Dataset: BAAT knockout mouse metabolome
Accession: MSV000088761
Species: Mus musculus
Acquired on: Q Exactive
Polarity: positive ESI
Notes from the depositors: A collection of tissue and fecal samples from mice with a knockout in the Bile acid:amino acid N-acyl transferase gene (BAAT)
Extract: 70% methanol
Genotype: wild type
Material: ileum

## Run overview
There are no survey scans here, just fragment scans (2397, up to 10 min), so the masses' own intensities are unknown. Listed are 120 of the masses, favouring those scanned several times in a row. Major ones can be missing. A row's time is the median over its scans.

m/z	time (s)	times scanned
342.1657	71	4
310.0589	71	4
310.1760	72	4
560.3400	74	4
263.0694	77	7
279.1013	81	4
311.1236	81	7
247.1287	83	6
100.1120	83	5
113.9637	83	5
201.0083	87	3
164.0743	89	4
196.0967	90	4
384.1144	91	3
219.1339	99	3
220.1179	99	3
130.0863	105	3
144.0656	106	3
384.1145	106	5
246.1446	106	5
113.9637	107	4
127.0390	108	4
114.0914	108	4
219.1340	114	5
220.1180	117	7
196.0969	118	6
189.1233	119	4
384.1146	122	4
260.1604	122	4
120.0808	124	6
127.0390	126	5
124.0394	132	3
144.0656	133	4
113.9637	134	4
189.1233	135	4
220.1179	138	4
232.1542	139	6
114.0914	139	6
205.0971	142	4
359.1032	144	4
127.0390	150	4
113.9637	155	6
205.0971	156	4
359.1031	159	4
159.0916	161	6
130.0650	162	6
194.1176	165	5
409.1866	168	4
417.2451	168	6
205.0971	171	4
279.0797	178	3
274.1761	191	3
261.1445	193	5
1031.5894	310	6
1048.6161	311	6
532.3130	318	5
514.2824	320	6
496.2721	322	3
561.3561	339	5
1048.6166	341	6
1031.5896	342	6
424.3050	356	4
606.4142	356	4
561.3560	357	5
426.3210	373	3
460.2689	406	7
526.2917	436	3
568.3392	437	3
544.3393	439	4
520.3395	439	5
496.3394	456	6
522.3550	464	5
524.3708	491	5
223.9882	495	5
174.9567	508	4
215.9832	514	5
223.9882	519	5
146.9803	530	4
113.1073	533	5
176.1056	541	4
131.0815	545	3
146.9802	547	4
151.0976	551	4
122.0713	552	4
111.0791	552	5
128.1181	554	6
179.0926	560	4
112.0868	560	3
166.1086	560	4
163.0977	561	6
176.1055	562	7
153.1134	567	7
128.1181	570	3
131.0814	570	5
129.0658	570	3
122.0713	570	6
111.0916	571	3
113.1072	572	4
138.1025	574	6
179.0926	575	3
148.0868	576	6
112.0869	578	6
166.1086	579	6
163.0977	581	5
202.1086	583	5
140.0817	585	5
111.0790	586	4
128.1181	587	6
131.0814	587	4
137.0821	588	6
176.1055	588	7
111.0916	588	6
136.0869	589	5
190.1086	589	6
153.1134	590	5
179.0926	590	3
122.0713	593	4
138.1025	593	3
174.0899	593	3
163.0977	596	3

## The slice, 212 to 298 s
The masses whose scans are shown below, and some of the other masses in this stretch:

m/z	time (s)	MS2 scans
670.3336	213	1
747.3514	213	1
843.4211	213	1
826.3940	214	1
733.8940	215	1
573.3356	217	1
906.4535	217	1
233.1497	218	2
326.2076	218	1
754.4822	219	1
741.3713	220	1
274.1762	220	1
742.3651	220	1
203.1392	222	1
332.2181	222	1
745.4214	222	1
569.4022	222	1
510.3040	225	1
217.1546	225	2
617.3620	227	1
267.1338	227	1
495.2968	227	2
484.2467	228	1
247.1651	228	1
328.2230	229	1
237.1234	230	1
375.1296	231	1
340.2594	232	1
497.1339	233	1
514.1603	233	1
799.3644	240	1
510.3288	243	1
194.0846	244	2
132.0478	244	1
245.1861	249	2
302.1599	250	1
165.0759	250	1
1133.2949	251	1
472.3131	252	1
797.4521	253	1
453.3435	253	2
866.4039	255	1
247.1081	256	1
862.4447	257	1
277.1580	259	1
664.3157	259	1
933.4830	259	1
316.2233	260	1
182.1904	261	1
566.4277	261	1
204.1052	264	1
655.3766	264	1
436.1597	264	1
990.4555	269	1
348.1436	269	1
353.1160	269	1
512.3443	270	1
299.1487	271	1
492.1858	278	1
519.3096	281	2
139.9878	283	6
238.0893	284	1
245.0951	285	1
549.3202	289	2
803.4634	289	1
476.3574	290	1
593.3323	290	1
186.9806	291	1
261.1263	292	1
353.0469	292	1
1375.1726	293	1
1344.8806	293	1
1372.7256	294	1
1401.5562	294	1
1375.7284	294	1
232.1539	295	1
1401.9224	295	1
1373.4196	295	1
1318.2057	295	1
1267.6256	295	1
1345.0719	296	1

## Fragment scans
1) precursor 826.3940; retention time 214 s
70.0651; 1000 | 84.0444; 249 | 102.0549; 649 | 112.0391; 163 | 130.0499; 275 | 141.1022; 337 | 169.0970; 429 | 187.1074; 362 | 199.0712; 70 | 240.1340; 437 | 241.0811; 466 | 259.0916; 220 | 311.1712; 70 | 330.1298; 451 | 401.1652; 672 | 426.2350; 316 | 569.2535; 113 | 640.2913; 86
Likely formula C35H55N9O14 ([M+H]+, ion C35H56N9O14+). Estimated probability 0.84.
Peak assignments: m/z 70.0651 C4H8N+; m/z 84.0444 C4H6NO+; m/z 102.0549 C4H8NO2+; m/z 112.0391 C5H6NO2+; m/z 130.0499 C5H8NO3+; m/z 141.1022 C7H13N2O+; m/z 169.0970 C8H13N2O2+; m/z 187.1074 C8H15N2O3+; m/z 199.0712 C8H11N2O4+; m/z 240.1340 C11H18N3O3+; m/z 241.0811 C10H13N2O5+; m/z 259.0916 C10H15N2O6+
Possible structures for C35H55N9O14 [M+H]+ (probability): CC(=O)NC(CO)C(=O)NC(CCC(=O)O)C(=O)NC(C)C(=O)NC(C)C(=O)N1CCCC1C(=O)NC(C)C(=O)NC(C)C(=O)N1CCCC1C(=O)NC(C)C(=O)O (in silico) (21%); something else (79%)

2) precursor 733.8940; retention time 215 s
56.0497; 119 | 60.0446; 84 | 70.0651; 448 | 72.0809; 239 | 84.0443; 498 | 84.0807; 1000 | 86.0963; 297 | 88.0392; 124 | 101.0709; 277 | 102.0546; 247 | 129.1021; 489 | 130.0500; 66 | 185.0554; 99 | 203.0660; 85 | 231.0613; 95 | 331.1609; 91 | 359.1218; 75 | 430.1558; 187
Low-mass fragments fit 130.0500 C5H8NO3+, 129.1021 C6H13N2O+, 102.0546 C4H8NO2+, 101.0709 C4H9N2O+, 88.0392 C3H6NO2+, 86.0963 C5H12N+, 84.0807 C5H10N+, 84.0443 C4H6NO+, 72.0809 C4H10N+, 70.0651 C4H8N+, 60.0446 C2H6NO+, 56.0497 C3H6N+.

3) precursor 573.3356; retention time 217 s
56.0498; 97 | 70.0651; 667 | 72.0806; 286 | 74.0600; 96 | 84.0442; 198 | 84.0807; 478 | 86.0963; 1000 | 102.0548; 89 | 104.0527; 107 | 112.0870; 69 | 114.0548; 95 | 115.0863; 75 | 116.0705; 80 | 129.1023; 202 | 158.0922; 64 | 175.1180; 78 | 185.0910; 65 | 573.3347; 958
Ion formula probably C24H45N8O8+. Estimated probability 0.64.
Peak assignments: m/z 56.0498 C3H6N+; m/z 70.0651 C4H8N+; m/z 72.0806 C4H10N+; m/z 74.0600 C3H8NO+; m/z 84.0442 C4H6NO+; m/z 84.0807 C5H10N+; m/z 86.0963 C5H12N+; m/z 102.0548 C4H8NO2+; m/z 112.0870 C5H10N3+; m/z 114.0548 C5H8NO2+; m/z 115.0863 C5H11N2O+; m/z 116.0705 C5H10NO2+; m/z 129.1023 C6H13N2O+; m/z 158.0922 C6H12N3O2+; m/z 175.1180 C6H15N4O2+; m/z 573.3347 C24H45N8O8+ precursor

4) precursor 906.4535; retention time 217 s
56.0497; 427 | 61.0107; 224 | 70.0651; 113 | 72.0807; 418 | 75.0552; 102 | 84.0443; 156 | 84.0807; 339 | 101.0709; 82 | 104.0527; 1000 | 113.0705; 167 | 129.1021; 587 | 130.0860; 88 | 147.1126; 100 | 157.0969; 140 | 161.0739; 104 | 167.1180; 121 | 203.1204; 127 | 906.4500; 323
Low-mass fragments fit 167.1180 C9H15N2O+, 157.0969 C7H13N2O2+, 147.1126 C6H15N2O2+, 130.0860 C6H12NO2+, 129.1021 C6H13N2O+, 113.0705 C5H9N2O+, 101.0709 C4H9N2O+, 84.0807 C5H10N+, 84.0443 C4H6NO+, 75.0552 C2H7N2O+, 72.0807 C4H10N+, 70.0651 C4H8N+, 56.0497 C3H6N+.

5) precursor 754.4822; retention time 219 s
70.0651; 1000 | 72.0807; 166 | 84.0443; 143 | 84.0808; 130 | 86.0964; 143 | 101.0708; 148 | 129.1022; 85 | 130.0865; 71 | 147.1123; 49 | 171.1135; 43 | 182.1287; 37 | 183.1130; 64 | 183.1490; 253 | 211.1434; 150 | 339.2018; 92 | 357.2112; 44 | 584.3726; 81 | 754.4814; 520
Likely formula C35H63N9O9 ([M+H]+, ion C35H64N9O9+). Estimated probability 0.82. Likely class: Polypeptides.
Peak assignments: m/z 70.0651 C4H8N+; m/z 72.0807 C4H10N+; m/z 84.0443 C4H6NO+; m/z 84.0808 C5H10N+; m/z 86.0964 C5H12N+; m/z 101.0708 C4H9N2O+; m/z 129.1022 C6H13N2O+; m/z 130.0865 C6H12NO2+; m/z 147.1123 C6H15N2O2+; m/z 171.1135 C8H15N2O2+; m/z 183.1130 C9H15N2O2+; m/z 183.1490 C10H19N2O+; m/z 211.1434 C11H19N2O2+; m/z 357.2112 C15H33O9+; m/z 584.3726 C22H50N9O9+; m/z 754.4814 C35H64N9O9+ precursor

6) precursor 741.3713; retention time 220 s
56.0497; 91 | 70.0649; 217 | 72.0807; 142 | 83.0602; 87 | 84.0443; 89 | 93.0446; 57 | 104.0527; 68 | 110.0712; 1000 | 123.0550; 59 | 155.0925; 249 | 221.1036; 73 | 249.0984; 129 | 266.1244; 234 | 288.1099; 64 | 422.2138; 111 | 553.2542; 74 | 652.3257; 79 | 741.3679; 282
Likely formula C31H52N10O9S ([M+H]+, ion C31H53N10O9S+). Estimated probability 0.79. Likely class: Carboxylic acids and derivatives.
Peak assignments: m/z 56.0497 C3H6N+; m/z 70.0649 C4H8N+; m/z 72.0807 C4H10N+; m/z 83.0602 C4H7N2+; m/z 84.0443 C4H6NO+; m/z 93.0446 C5H5N2+; m/z 104.0527 C4H10NS+; m/z 110.0712 C5H8N3+; m/z 123.0550 C6H7N2O+; m/z 155.0925 C6H11N4O+; m/z 266.1244 C11H16N5O3+; m/z 741.3679 C31H53N10O9S+ precursor

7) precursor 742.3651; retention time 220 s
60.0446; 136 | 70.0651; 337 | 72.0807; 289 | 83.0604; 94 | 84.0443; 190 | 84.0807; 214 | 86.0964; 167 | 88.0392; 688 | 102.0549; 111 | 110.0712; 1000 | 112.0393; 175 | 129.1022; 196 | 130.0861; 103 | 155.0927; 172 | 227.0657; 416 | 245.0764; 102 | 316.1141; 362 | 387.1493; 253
Low-mass fragments fit 155.0927 C6H11N4O+, 130.0861 C6H12NO2+, 129.1022 C6H13N2O+, 112.0393 C5H6NO2+, 110.0712 C5H8N3+, 102.0549 C4H8NO2+, 88.0392 C3H6NO2+, 86.0964 C5H12N+, 84.0807 C5H10N+, 84.0443 C4H6NO+, 83.0604 C4H7N2+, 72.0807 C4H10N+, 70.0651 C4H8N+, 60.0446 C2H6NO+. Ranked ion formulas (unconfirmed): C40H53N3NaO9+ 0.13.

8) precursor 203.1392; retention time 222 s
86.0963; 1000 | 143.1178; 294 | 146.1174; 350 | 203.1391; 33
[M+H]+ of C9H18N2O3; a weak lead is methyl (2S)-2-[(2-aminoacetyl)amino]-4-methylpentanoate, COC(=O)C(CC(C)C)NC(=O)CN or something close to it. Estimated probability 0.66.
Peak assignments: m/z 86.0963 C5H12N+; m/z 143.1178 C7H15N2O+ (C2H4O2 lost); m/z 146.1174 C7H16NO2+ (C2H3NO lost); m/z 203.1391 C9H19N2O3+ precursor

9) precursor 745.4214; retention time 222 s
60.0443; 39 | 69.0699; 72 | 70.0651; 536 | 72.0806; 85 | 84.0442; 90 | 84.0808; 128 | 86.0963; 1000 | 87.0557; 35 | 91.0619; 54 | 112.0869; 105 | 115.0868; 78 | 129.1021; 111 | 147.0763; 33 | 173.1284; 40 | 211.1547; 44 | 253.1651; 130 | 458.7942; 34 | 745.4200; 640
Ion formula probably C31H57N10O11+. Estimated probability 0.57.
Peak assignments: m/z 69.0699 C5H9+; m/z 70.0651 C4H8N+; m/z 72.0806 C4H10N+; m/z 84.0442 C4H6NO+; m/z 84.0808 C5H10N+; m/z 86.0963 C5H12N+; m/z 112.0869 C5H10N3+; m/z 115.0868 C5H11N2O+; m/z 129.1021 C6H13N2O+; m/z 173.1284 C8H17N2O2+; m/z 211.1547 C10H19N4O+; m/z 745.4200 C31H57N10O11+ precursor

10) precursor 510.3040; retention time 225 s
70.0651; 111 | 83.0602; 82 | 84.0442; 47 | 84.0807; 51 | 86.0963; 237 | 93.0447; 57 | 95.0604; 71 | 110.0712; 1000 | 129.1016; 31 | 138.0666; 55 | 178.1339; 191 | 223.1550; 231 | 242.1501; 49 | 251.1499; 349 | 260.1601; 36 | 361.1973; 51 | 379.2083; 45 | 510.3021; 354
Likely formula C23H39N7O6 ([M+H]+, ion C23H40N7O6+). Estimated probability 0.74.
Peak assignments: m/z 70.0651 C4H8N+; m/z 83.0602 C4H7N2+; m/z 84.0442 C4H6NO+; m/z 84.0807 C5H10N+; m/z 86.0963 C5H12N+; m/z 93.0447 C5H5N2+; m/z 95.0604 C5H7N2+; m/z 110.0712 C5H8N3+; m/z 138.0666 C6H8N3O+; m/z 178.1339 C10H16N3+; m/z 223.1550 C11H19N4O+; m/z 242.1501 C11H20N3O3+; m/z 251.1499 C12H19N4O2+; m/z 361.1973 C17H25N6O3+; m/z 379.2083 C17H27N6O4+; m/z 510.3021 C23H40N7O6+ precursor

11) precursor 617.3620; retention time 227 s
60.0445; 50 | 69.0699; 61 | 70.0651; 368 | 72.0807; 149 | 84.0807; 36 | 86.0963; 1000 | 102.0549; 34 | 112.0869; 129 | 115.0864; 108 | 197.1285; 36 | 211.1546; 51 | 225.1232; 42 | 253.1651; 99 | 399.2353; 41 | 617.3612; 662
Likely formula C26H48N8O9 ([M+H]+, ion C26H49N8O9+). Estimated probability 0.77.
Peak assignments: m/z 60.0445 C2H6NO+; m/z 69.0699 C5H9+; m/z 70.0651 C4H8N+; m/z 72.0807 C4H10N+; m/z 86.0963 C5H12N+; m/z 112.0869 C5H10N3+; m/z 115.0864 C5H11N2O+; m/z 211.1546 C10H19N4O+; m/z 225.1232 C11H17N2O3+; m/z 399.2353 C17H31N6O5+; m/z 617.3612 C26H49N8O9+ precursor

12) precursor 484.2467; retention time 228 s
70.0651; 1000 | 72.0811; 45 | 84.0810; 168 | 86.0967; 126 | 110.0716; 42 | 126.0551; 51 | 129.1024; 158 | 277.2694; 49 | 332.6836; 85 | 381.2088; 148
Low-mass fragments fit 129.1024 C6H13N2O+, 126.0551 C6H8NO2+, 86.0967 C5H12N+, 84.0810 C5H10N+, 70.0651 C4H8N+. Ranked ion formulas (unconfirmed): C23H38N3O6S+ 0.22.

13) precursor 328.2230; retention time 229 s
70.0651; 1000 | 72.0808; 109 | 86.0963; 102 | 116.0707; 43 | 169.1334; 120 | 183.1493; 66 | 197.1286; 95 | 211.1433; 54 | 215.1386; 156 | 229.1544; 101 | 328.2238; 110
Likely formula C16H29N3O4 ([M+H]+, ion C16H30N3O4+). Estimated probability 0.98.
Peak assignments: m/z 70.0651 C4H8N+; m/z 72.0808 C4H10N+; m/z 86.0963 C5H12N+; m/z 116.0707 C5H10NO2+; m/z 169.1334 C9H17N2O+; m/z 183.1493 C10H19N2O+; m/z 197.1286 C10H17N2O2+; m/z 211.1433 C11H19N2O2+; m/z 215.1386 C10H19N2O3+; m/z 229.1544 C11H21N2O3+ (C5H9NO lost); m/z 328.2238 C16H30N3O4+ precursor
Possible structures for C16H29N3O4 [M+H]+ (probability): Ile-Pro-Val, CCC(C)C(N)C(=O)N1CCCC1C(=O)NC(C(=O)O)C(C)C (28%); Leu-Pro-Val, CC(C)CC(N)C(=O)N1CCCC1C(=O)NC(C(=O)O)C(C)C (10%); CCC(C)C(NC(=O)C1CCCN1C(=O)C(N)C(C)C)C(=O)O (3%); something else (59%)

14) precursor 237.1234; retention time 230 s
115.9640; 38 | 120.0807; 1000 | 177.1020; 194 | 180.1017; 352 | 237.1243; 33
[M+H]+ of C12H16N2O3; probably methyl (2S)-2-[(2-aminoacetyl)amino]-3-phenylpropanoate, COC(=O)C(Cc1ccccc1)NC(=O)CN or a near isomer. Estimated probability 0.74. Likely class: Carboxylic acids and derivatives.
Peak assignments: m/z 120.0807 C8H10N+; m/z 177.1020 C10H13N2O+ (C2H4O2 lost); m/z 180.1017 C10H14NO2+ (C2H3NO lost); m/z 237.1243 C12H17N2O3+ precursor

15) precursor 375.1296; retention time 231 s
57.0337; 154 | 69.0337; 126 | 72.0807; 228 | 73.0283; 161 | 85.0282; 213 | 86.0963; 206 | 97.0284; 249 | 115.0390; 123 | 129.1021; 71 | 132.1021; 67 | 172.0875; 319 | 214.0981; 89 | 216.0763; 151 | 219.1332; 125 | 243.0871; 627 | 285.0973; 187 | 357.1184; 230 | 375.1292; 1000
Likely formula C17H18N4O6 ([M+H]+, ion C17H19N4O6+). Estimated probability 0.96.
Peak assignments: m/z 57.0337 C3H5O+; m/z 69.0337 C4H5O+; m/z 72.0807 C4H10N+; m/z 73.0283 C3H5O2+; m/z 85.0282 C4H5O2+; m/z 86.0963 C5H12N+; m/z 97.0284 C5H5O2+; m/z 115.0390 C5H7O3+; m/z 129.1021 C6H13N2O+; m/z 172.0875 C10H10N3+; m/z 214.0981 C12H12N3O+; m/z 216.0763 C11H10N3O2+; m/z 243.0871 C12H11N4O2+; m/z 285.0973 C14H13N4O3+ (C3H6O3 lost); m/z 357.1184 C17H17N4O5+ (H2O lost); m/z 375.1292 C17H19N4O6+ precursor

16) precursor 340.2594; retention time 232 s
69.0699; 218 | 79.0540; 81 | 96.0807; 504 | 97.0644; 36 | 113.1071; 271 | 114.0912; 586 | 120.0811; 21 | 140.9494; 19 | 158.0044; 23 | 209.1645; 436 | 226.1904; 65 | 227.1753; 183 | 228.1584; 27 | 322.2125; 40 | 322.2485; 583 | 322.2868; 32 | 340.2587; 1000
[M+H]+ of C18H33N3O3, probably O=C1CCCCCNC(=O)CCCCCNC(=O)CCCCCN1. Estimated probability 0.75.
Peak assignments: m/z 69.0699 C5H9+; m/z 79.0540 C6H7+; m/z 96.0807 C6H10N+; m/z 97.0644 C6H9O+; m/z 113.1071 C6H13N2+; m/z 114.0912 C6H12NO+; m/z 209.1645 C12H21N2O+; m/z 226.1904 C12H24N3O+; m/z 227.1753 C12H23N2O2+; m/z 228.1584 C12H22NO3+; m/z 322.2485 C18H32N3O2+ (H2O lost); m/z 340.2587 C18H34N3O3+ precursor
Possible structures for C18H33N3O3 [M+H]+ (probability): O=C1CCCCCNC(=O)CCCCCNC(=O)CCCCCN1 (75%); something else (25%)

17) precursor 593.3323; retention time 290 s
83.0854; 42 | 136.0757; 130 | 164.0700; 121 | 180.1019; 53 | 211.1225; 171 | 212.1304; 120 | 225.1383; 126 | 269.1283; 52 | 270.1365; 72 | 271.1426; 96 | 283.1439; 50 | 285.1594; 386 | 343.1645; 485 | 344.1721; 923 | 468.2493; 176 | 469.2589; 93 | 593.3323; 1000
Likely formula C33H44N4O6 ([M+H]+, ion C33H45N4O6+). Estimated probability 0.74.
Peak assignments: m/z 83.0854 C6H11+; m/z 136.0757 C8H10NO+; m/z 164.0700 C9H10NO2+; m/z 180.1019 C10H14NO2+; m/z 211.1225 C14H15N2+; m/z 212.1304 C14H16N2+•; m/z 225.1383 C15H17N2+; m/z 269.1283 C16H17N2O2+; m/z 283.1439 C17H19N2O2+; m/z 285.1594 C17H21N2O2+; m/z 343.1645 C19H23N2O4+; m/z 344.1721 C19H24N2O4+•; m/z 468.2493 C26H34N3O5+; m/z 469.2589 C28H37O6+; m/z 593.3323 C33H45N4O6+ precursor
Possible structures for C33H44N4O6 [M+H]+ (probability): CCC1=C(C)C(CC2=NC(=Cc3[nH]c(CC4NC(=O)C(C)C4CC)c(C)c3CCC(=O)O)C(CCC(=O)O)=C2C)NC1=O (in silico) (17%); something else (83%)

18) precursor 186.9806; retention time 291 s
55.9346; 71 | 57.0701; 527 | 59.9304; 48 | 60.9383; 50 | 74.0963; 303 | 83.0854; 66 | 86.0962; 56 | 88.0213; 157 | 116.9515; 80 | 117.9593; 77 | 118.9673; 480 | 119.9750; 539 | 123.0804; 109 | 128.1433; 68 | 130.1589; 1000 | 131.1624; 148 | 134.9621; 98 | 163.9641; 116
Reads as inorganic or metal-containing ion. A better scan would help confirm this. Estimated probability 0.78.

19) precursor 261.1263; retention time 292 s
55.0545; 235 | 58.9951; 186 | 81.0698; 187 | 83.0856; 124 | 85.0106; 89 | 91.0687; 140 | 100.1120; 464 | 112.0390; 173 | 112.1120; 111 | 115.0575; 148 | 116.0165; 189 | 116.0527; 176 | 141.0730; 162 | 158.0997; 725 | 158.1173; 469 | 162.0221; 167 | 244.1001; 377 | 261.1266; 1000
[M+H]+ of C11H20N2O3S; a weak lead is 2-[(2-pentyl-1,3-thiazolidine-4-carbonyl)amino]acetic acid, CCCCCC1NC(C(=O)NCC(=O)O)CS1 or something close to it. Estimated probability 0.65.
Peak assignments: m/z 55.0545 C4H7+; m/z 58.9951 C2H3S+; m/z 81.0698 C6H9+; m/z 83.0856 C6H11+; m/z 85.0106 C4H5S+; m/z 100.1120 C6H14N+; m/z 112.0390 C5H6NO2+; m/z 112.1120 C7H14N+; m/z 115.0575 C6H11S+; m/z 116.0165 C4H6NOS+; m/z 116.0527 C5H10NS+; m/z 141.0730 C8H13S+; m/z 158.0997 C8H16NS+; m/z 158.1173 C8H16NO2+; m/z 162.0221 C5H8NO3S+ (C6H13N lost); m/z 244.1001 C11H18NO3S+ (NH3 lost); m/z 261.1266 C11H21N2O3S+ precursor

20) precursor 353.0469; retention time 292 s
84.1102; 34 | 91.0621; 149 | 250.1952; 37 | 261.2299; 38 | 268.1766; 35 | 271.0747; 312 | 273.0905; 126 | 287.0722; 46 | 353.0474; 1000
Ion formula probably C19H13O5S+. A better scan would help confirm this. Estimated probability 0.79.
Peak assignments: m/z 271.0747 C19H11O2+ (H2O3S lost); m/z 273.0905 C19H13O2+ (SO3 lost); m/z 353.0474 C19H13O5S+ precursor
Possible structures for C19H12O5S [M+H]+ (probability): O=S1(=O)OC2(c3ccccc3Oc3cc(O)ccc32)c2ccccc21 (in silico) (7%); O=C1C=CC(=O)C2=C1OS(=O)(=O)c1cccc(c1)C2c1ccccc1 (3%); something else (90%)

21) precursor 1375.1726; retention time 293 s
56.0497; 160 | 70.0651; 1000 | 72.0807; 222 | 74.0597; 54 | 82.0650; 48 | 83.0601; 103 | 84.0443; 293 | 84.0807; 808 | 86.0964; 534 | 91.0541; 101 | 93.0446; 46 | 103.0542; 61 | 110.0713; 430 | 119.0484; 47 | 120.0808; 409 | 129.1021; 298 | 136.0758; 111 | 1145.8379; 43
Low-mass fragments fit 136.0758 C8H10NO+, 129.1021 C6H13N2O+, 120.0808 C8H10N+, 110.0713 C5H8N3+, 103.0542 C8H7+, 91.0541 C7H7+, 86.0964 C5H12N+, 84.0807 C5H10N+, 84.0443 C4H6NO+, 83.0601 C4H7N2+, 74.0597 C3H8NO+, 72.0807 C4H10N+, 70.0651 C4H8N+, 56.0497 C3H6N+.

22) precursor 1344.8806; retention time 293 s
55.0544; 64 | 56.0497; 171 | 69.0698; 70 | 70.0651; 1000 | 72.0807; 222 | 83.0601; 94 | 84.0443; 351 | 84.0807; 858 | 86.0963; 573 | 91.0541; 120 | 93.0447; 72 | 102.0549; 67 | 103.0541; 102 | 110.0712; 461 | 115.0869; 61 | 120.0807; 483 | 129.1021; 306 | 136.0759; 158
Low-mass fragments fit 136.0759 C8H10NO+, 129.1021 C6H13N2O+, 120.0807 C8H10N+, 115.0869 C5H11N2O+, 110.0712 C5H8N3+, 103.0541 C8H7+, 102.0549 C4H8NO2+, 93.0447 C5H5N2+, 91.0541 C7H7+, 86.0963 C5H12N+, 84.0807 C5H10N+, 84.0443 C4H6NO+, 83.0601 C4H7N2+, 72.0807 C4H10N+, 70.0651 C4H8N+, 69.0698 C5H9+, 56.0497 C3H6N+, 55.0544 C4H7+.

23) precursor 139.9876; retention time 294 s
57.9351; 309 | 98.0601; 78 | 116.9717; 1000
Reads as inorganic or metal-containing ion. A better scan would help confirm this. Estimated probability 0.78.

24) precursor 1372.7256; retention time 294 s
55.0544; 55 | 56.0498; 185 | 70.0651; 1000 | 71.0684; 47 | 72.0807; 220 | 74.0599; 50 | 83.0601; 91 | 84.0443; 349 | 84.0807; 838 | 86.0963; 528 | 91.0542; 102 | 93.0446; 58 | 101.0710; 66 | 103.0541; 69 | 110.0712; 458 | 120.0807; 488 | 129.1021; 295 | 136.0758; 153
Ion formula probably C64H114N3O24S2+. Another ion of the same compound would help confirm this. Estimated probability 0.58.
Peak assignments: m/z 55.0544 C4H7+; m/z 56.0498 C3H6N+; m/z 70.0651 C4H8N+; m/z 72.0807 C4H10N+; m/z 74.0599 C3H8NO+; m/z 83.0601 C4H7N2+; m/z 84.0443 C4H6NO+; m/z 84.0807 C5H10N+; m/z 86.0963 C5H12N+; m/z 91.0542 C7H7+; m/z 93.0446 C5H5N2+; m/z 101.0710 C4H9N2O+; m/z 103.0541 C8H7+; m/z 110.0712 C5H8N3+; m/z 120.0807 C8H10N+; m/z 129.1021 C6H13N2O+; m/z 136.0758 C8H10NO+

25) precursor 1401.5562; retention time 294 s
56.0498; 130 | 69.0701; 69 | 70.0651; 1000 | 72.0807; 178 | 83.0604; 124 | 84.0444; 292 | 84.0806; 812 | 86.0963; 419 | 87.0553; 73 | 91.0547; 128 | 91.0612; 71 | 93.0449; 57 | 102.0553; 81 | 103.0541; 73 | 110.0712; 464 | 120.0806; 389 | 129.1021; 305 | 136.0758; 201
Low-mass fragments fit 136.0758 C8H10NO+, 129.1021 C6H13N2O+, 120.0806 C8H10N+, 110.0712 C5H8N3+, 103.0541 C8H7+, 102.0553 C4H8NO2+, 93.0449 C5H5N2+, 91.0547 C7H7+, 87.0553 C3H7N2O+, 86.0963 C5H12N+, 84.0806 C5H10N+, 84.0444 C4H6NO+, 83.0604 C4H7N2+, 72.0807 C4H10N+, 70.0651 C4H8N+, 69.0701 C5H9+, 56.0498 C3H6N+.

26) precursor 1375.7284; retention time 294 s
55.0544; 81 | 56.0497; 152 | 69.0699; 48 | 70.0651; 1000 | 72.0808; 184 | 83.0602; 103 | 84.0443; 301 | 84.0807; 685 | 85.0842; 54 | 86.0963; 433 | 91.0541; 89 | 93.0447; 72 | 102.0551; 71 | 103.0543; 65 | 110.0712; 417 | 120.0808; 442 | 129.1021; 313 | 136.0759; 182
Low-mass fragments fit 136.0759 C8H10NO+, 129.1021 C6H13N2O+, 120.0808 C8H10N+, 110.0712 C5H8N3+, 103.0543 C8H7+, 102.0551 C4H8NO2+, 93.0447 C5H5N2+, 91.0541 C7H7+, 86.0963 C5H12N+, 84.0807 C5H10N+, 84.0443 C4H6NO+, 83.0602 C4H7N2+, 72.0808 C4H10N+, 70.0651 C4H8N+, 56.0497 C3H6N+, 55.0544 C4H7+.

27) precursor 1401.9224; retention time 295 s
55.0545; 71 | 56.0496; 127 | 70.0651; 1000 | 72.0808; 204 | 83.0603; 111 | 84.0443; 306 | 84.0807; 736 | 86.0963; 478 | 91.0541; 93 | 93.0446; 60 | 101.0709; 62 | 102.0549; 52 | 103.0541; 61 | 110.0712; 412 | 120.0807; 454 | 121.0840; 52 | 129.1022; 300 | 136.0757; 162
Low-mass fragments fit 136.0757 C8H10NO+, 129.1022 C6H13N2O+, 120.0807 C8H10N+, 110.0712 C5H8N3+, 103.0541 C8H7+, 102.0549 C4H8NO2+, 101.0709 C4H9N2O+, 93.0446 C5H5N2+, 91.0541 C7H7+, 86.0963 C5H12N+, 84.0807 C5H10N+, 84.0443 C4H6NO+, 83.0603 C4H7N2+, 72.0808 C4H10N+, 70.0651 C4H8N+, 56.0496 C3H6N+, 55.0545 C4H7+.

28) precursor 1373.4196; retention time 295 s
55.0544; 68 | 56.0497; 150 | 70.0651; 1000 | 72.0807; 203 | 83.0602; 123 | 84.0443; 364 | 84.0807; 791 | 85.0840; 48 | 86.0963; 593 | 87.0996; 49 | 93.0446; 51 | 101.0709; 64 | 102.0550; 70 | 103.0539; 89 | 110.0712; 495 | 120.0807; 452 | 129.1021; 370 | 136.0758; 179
Low-mass fragments fit 136.0758 C8H10NO+, 129.1021 C6H13N2O+, 120.0807 C8H10N+, 110.0712 C5H8N3+, 103.0539 C8H7+, 102.0550 C4H8NO2+, 101.0709 C4H9N2O+, 93.0446 C5H5N2+, 86.0963 C5H12N+, 84.0807 C5H10N+, 84.0443 C4H6NO+, 83.0602 C4H7N2+, 72.0807 C4H10N+, 70.0651 C4H8N+, 56.0497 C3H6N+, 55.0544 C4H7+.

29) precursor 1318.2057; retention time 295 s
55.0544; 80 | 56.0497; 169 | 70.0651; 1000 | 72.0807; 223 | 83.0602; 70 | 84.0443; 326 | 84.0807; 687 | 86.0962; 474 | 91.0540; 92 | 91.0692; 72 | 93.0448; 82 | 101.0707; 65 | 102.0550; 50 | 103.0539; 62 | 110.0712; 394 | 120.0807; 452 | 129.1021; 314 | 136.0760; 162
Low-mass fragments fit 136.0760 C8H10NO+, 129.1021 C6H13N2O+, 120.0807 C8H10N+, 110.0712 C5H8N3+, 103.0539 C8H7+, 102.0550 C4H8NO2+, 101.0707 C4H9N2O+, 93.0448 C5H5N2+, 91.0540 C7H7+, 86.0962 C5H12N+, 84.0807 C5H10N+, 84.0443 C4H6NO+, 83.0602 C4H7N2+, 72.0807 C4H10N+, 70.0651 C4H8N+, 56.0497 C3H6N+, 55.0544 C4H7+.

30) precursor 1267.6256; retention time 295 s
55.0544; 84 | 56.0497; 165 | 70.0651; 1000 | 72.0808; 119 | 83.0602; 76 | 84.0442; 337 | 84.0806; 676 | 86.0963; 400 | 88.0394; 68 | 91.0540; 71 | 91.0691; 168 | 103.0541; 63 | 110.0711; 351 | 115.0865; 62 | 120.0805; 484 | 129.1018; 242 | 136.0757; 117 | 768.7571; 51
Low-mass fragments fit 136.0757 C8H10NO+, 129.1018 C6H13N2O+, 120.0805 C8H10N+, 115.0865 C5H11N2O+, 110.0711 C5H8N3+, 103.0541 C8H7+, 91.0540 C7H7+, 88.0394 C3H6NO2+, 86.0963 C5H12N+, 84.0806 C5H10N+, 84.0442 C4H6NO+, 83.0602 C4H7N2+, 72.0808 C4H10N+, 70.0651 C4H8N+, 56.0497 C3H6N+, 55.0544 C4H7+.

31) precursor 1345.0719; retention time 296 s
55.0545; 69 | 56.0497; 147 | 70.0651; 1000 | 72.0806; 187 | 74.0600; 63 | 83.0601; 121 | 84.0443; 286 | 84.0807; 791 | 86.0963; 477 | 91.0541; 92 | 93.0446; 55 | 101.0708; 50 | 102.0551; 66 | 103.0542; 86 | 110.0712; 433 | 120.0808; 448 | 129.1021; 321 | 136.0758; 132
Low-mass fragments fit 136.0758 C8H10NO+, 129.1021 C6H13N2O+, 120.0808 C8H10N+, 110.0712 C5H8N3+, 103.0542 C8H7+, 102.0551 C4H8NO2+, 93.0446 C5H5N2+, 91.0541 C7H7+, 86.0963 C5H12N+, 84.0807 C5H10N+, 84.0443 C4H6NO+, 83.0601 C4H7N2+, 74.0600 C3H8NO+, 72.0806 C4H10N+, 70.0651 C4H8N+, 56.0497 C3H6N+, 55.0545 C4H7+.

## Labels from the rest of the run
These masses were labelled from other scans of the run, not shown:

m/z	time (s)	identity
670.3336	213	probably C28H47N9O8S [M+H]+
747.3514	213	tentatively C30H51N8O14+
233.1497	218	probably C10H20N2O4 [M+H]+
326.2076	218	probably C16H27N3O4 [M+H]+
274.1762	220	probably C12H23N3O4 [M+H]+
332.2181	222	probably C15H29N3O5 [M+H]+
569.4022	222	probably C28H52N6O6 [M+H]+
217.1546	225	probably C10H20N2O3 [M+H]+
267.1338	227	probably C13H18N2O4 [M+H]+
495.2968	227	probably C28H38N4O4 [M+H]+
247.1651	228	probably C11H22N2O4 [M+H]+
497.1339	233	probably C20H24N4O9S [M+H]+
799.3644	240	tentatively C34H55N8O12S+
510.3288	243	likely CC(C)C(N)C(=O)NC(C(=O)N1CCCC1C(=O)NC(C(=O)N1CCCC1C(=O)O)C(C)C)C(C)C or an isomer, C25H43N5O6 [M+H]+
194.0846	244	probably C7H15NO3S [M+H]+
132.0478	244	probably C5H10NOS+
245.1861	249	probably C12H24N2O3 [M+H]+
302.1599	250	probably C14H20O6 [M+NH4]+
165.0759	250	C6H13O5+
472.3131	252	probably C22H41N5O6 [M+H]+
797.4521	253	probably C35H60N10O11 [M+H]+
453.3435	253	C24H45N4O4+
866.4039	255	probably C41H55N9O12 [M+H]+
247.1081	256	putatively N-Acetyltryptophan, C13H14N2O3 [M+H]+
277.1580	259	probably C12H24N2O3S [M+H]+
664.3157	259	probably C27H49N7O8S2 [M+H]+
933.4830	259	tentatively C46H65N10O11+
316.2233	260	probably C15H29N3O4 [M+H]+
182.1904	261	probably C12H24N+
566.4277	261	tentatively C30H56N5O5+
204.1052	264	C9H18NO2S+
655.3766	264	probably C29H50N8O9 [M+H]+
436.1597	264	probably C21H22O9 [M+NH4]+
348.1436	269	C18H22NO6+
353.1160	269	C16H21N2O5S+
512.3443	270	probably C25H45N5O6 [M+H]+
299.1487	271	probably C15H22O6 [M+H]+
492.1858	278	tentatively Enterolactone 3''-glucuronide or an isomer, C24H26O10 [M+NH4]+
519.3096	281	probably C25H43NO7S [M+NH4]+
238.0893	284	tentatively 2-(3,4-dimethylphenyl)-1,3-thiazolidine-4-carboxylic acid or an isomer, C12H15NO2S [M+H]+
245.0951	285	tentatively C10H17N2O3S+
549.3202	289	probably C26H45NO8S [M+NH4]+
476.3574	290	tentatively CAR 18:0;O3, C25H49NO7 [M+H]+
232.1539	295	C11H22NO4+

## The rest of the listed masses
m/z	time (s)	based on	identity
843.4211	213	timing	probably [M+NH4]+ of the molecule that gives 826.3940 (C35H55N9O14)
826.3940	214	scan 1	probably C35H55N9O14 [M+H]+
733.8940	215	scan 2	unlabelled
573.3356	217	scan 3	tentatively C24H45N8O8+
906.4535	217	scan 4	unlabelled
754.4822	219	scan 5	probably C35H63N9O9 [M+H]+
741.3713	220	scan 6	probably C31H52N10O9S [M+H]+
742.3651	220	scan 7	unlabelled
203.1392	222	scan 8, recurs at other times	tentatively methyl (2S)-2-[(2-aminoacetyl)amino]-4-methylpentanoate or an isomer, C9H18N2O3 [M+H]+ (perhaps background, or a peak's tail)
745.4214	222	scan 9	tentatively C31H57N10O11+
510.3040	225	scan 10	probably C23H39N7O6 [M+H]+
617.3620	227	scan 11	probably C26H48N8O9 [M+H]+
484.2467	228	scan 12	unlabelled
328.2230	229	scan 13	probably C16H29N3O4 [M+H]+
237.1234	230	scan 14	likely methyl (2S)-2-[(2-aminoacetyl)amino]-3-phenylpropanoate or an isomer, C12H16N2O3 [M+H]+
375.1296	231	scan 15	probably C17H18N4O6 [M+H]+
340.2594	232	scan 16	likely O=C1CCCCCNC(=O)CCCCCNC(=O)CCCCCN1, C18H33N3O3 [M+H]+, usually a lab contaminant
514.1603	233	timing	probably [M+NH4]+ of the molecule that gives 497.1339 (C20H24N4O9S)
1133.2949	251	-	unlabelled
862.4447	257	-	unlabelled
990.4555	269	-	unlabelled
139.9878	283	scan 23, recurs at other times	probably an inorganic or metal-containing ion (perhaps background, or a peak's tail)
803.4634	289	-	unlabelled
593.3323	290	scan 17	probably C33H44N4O6 [M+H]+
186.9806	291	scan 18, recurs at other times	probably an inorganic or metal-containing ion (perhaps background, or a peak's tail)
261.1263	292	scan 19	tentatively 2-[(2-pentyl-1,3-thiazolidine-4-carbonyl)amino]acetic acid or an isomer, C11H20N2O3S [M+H]+
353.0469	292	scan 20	tentatively C19H13O5S+
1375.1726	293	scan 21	unlabelled
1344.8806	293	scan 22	unlabelled
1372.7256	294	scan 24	tentatively C64H114N3O24S2+
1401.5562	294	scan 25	unlabelled
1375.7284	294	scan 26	unlabelled
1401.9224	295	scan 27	unlabelled
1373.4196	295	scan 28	unlabelled
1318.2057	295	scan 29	unlabelled
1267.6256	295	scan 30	unlabelled
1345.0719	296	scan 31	unlabelled

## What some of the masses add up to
- At 214 s, 2 masses probably come from one molecule, C35H55N9O14: 826.3940 [M+H]+ and 843.4211 [M+NH4]+.
- At 233 s, 2 masses probably come from one molecule, C20H24N4O9S: 497.1339 [M+H]+ and 514.1603 [M+NH4]+.